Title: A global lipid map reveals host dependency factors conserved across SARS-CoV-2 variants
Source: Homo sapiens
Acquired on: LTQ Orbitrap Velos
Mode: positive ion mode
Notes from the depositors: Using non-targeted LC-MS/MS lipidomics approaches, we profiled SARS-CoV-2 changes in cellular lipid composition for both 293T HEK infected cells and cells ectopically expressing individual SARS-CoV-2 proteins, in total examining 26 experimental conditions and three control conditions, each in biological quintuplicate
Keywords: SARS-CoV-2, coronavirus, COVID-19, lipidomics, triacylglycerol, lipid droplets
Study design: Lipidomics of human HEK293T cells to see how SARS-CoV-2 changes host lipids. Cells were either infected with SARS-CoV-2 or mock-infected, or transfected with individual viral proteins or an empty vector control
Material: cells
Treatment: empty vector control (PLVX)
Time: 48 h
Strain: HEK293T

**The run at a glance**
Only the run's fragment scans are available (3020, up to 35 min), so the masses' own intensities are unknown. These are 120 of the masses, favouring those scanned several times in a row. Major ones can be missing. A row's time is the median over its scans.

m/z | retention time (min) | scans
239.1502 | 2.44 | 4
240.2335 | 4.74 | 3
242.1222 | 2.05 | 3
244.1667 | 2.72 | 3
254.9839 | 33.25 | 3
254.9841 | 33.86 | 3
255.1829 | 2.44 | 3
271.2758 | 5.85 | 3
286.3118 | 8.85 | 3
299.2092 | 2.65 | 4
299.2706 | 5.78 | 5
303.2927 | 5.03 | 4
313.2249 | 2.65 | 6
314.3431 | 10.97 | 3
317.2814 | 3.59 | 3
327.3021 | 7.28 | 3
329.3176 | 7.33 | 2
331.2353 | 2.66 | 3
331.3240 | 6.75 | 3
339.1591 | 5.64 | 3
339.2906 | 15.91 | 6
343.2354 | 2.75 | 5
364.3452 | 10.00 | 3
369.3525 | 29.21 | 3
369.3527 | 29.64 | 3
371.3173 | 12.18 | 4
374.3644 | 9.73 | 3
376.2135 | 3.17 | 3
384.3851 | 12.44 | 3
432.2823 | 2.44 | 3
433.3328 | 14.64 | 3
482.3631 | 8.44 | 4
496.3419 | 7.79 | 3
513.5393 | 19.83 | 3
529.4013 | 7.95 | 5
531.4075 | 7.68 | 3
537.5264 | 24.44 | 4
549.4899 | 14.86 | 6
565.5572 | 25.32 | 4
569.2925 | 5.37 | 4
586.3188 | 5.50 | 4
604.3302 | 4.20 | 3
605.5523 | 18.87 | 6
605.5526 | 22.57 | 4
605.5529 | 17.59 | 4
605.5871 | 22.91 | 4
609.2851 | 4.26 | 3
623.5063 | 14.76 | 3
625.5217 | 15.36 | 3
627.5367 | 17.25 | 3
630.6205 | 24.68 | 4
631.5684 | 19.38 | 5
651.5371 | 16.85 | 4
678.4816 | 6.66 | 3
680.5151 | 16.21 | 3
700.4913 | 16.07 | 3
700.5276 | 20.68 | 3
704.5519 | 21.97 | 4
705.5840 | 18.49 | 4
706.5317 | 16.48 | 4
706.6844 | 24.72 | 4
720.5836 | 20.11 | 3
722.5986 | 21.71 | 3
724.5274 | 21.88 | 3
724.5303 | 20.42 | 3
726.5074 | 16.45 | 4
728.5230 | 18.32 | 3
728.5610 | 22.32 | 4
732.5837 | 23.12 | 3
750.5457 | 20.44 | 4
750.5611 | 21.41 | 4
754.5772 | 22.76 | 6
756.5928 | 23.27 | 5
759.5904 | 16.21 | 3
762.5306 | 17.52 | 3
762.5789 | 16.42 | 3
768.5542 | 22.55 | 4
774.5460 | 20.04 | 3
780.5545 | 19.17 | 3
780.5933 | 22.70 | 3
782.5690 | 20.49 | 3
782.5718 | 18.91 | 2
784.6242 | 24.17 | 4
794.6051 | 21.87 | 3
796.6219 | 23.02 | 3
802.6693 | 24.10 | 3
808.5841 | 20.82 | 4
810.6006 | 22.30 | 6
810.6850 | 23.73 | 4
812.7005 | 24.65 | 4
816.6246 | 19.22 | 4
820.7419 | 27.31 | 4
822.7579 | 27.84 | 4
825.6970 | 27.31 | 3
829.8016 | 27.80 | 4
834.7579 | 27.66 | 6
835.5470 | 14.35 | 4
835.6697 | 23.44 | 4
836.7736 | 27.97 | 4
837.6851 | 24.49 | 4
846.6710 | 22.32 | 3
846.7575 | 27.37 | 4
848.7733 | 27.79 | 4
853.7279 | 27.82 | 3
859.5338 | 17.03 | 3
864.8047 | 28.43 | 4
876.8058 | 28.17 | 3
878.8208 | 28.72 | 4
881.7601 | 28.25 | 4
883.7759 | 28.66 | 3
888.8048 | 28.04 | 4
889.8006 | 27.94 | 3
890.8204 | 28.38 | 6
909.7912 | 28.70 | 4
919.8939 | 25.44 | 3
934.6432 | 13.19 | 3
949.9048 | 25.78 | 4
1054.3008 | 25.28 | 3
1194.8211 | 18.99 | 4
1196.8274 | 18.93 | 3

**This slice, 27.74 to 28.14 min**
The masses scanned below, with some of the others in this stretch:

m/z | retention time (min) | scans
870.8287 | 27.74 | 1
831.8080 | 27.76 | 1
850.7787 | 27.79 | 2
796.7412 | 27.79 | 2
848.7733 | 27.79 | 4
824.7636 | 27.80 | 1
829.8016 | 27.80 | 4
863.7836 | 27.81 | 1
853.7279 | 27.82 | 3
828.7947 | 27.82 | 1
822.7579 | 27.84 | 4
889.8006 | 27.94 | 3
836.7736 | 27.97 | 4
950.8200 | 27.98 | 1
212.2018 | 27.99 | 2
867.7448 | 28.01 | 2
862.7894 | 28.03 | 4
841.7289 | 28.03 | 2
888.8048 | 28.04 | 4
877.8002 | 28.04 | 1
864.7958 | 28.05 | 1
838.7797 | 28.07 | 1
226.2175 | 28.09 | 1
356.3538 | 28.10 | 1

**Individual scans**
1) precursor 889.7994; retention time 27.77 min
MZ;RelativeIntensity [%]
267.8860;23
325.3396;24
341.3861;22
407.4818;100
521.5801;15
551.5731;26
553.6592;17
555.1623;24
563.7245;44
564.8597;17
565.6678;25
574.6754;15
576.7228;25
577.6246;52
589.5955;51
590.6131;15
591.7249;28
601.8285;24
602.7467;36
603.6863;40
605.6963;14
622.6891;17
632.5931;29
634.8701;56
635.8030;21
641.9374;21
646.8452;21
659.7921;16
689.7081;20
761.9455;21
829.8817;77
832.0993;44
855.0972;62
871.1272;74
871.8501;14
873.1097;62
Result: Tentative composition C55H105N2O6+. This ion alone may not settle the call.

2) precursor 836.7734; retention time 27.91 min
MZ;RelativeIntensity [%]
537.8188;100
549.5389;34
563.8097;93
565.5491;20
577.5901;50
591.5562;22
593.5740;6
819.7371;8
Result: Tentative composition C52H102NO6+. This scan alone may not settle the call. Some main peaks are unassigned, so the spectrum may be mixed.

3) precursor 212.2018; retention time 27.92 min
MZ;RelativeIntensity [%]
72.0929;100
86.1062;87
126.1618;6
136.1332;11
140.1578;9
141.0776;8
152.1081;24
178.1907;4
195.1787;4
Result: Composition C13H26NO+; not identified further. This scan alone may not settle the call. Some main peaks are unassigned, so the spectrum may be mixed.

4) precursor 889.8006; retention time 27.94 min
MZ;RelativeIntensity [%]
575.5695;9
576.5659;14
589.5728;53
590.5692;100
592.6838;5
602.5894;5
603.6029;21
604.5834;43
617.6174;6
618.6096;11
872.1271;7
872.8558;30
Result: Tentative composition C55H105N2O6+. This ion alone may not settle the call.

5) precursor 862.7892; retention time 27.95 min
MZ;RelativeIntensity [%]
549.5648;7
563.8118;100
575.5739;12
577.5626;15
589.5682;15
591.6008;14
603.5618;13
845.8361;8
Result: Tentative composition C54H104NO6+. This scan alone may not settle the call. Some main peaks are unassigned, so the spectrum may be mixed.

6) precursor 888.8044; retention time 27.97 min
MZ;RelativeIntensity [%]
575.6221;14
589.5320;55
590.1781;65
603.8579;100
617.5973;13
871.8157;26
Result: Tentative composition C56H106NO6+. Some main peaks are unassigned, so the spectrum may be mixed.

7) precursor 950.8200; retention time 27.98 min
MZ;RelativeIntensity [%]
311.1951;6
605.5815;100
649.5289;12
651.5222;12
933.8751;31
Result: Composition C61H108NO6+; not identified further.

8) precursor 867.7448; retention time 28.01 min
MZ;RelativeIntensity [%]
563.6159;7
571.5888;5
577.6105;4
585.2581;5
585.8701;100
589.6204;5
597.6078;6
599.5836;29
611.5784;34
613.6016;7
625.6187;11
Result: Composition C54H100NaO6+; not identified further. This scan alone may not settle the call. Some main peaks are unassigned, so the spectrum may be mixed.

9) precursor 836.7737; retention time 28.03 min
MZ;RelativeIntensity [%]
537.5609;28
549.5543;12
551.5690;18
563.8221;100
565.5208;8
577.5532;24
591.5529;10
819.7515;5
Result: Composition C52H102NO6+; not identified further. This scan alone may not settle the call. Some main peaks are unassigned, so the spectrum may be mixed.

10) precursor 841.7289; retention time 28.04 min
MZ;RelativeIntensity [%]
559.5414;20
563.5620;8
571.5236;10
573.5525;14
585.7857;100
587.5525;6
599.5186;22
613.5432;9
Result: Composition C52H98NaO6+; not identified further. This scan alone may not settle the call.

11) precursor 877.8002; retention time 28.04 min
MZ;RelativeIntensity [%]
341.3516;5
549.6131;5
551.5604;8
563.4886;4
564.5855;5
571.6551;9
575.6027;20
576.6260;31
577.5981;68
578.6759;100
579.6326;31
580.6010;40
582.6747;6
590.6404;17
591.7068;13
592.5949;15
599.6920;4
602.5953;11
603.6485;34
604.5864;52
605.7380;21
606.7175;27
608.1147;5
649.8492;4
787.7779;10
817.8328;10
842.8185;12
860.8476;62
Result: Tentative composition C54H105N2O6+. This scan alone may not settle the call.

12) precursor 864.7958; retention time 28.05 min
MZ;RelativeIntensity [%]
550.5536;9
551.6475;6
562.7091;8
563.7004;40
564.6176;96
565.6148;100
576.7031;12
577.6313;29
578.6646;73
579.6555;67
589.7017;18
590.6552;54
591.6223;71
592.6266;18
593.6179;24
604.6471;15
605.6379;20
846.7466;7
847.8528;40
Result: Tentative composition C54H104NO6+. What was isolated is the M+2 isotope of that ion.

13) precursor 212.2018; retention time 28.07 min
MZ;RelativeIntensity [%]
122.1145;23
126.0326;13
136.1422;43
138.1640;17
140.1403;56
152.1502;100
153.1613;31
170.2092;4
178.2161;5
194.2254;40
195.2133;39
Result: Tentative composition C13H26NO+. Some main peaks are unassigned, so the spectrum may be mixed.

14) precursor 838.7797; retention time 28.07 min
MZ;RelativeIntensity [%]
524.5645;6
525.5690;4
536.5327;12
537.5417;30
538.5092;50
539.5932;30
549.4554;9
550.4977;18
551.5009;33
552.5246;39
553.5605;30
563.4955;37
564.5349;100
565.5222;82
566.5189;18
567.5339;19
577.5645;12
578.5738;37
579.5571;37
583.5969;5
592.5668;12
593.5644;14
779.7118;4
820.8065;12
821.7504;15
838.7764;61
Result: Composition C52H102NO6+; not identified further. What was isolated is the M+2 isotope of that ion.

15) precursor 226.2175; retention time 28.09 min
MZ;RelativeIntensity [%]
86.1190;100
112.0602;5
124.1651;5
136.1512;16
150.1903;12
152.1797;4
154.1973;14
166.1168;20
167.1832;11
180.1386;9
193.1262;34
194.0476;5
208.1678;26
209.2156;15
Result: Tentative composition C14H28NO+. This scan alone may not settle the call. Some main peaks are unassigned, so the spectrum may be mixed.

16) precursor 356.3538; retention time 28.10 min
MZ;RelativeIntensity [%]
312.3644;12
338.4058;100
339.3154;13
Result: Composition C22H46NO2+; not identified further. Some main peaks are unassigned, so the spectrum may be mixed.

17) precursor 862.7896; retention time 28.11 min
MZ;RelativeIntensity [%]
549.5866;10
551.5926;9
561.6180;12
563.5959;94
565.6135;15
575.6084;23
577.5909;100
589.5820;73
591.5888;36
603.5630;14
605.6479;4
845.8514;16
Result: Tentative composition C54H104NO6+. This scan alone may not settle the call.

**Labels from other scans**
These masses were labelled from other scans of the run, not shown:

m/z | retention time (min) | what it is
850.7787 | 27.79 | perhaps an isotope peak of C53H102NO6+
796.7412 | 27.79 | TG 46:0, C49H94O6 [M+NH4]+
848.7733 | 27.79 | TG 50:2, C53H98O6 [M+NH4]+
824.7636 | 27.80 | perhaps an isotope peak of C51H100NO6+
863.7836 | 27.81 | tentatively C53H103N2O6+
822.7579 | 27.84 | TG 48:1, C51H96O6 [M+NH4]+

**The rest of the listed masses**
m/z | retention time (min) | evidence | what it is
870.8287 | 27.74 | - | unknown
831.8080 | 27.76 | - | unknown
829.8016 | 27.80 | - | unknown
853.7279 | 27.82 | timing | probably [M+Na]+ of the molecule that gives 848.7733 (TG 50:2)
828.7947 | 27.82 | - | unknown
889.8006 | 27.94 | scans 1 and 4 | tentatively C55H105N2O6+
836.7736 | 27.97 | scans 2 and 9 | tentatively C52H102NO6+ (the spectrum may be mixed)
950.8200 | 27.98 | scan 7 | probably C61H108NO6+
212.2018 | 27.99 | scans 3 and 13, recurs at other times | probably C13H26NO+ (the spectrum may be mixed) (perhaps background, or a peak's tail)
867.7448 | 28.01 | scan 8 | probably C54H100NaO6+ (the spectrum may be mixed)
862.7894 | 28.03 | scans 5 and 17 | tentatively C54H104NO6+ (the spectrum may be mixed)
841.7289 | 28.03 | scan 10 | probably C52H98NaO6+
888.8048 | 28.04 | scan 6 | tentatively C56H106NO6+ (the spectrum may be mixed)
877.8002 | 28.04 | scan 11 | tentatively C54H105N2O6+
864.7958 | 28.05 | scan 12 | perhaps an isotope peak of C54H104NO6+
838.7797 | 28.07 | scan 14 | perhaps an isotope peak of C52H102NO6+
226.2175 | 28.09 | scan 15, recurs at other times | tentatively C14H28NO+ (the spectrum may be mixed) (perhaps background, or a peak's tail)
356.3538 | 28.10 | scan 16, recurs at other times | probably C22H46NO2+ (the spectrum may be mixed) (perhaps background, or a peak's tail)

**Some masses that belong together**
- At 27.79 min, 2 masses probably come from one molecule, TG 50:2 (C53H98O6): 848.7733 [M+NH4]+ and 853.7279 [M+Na]+.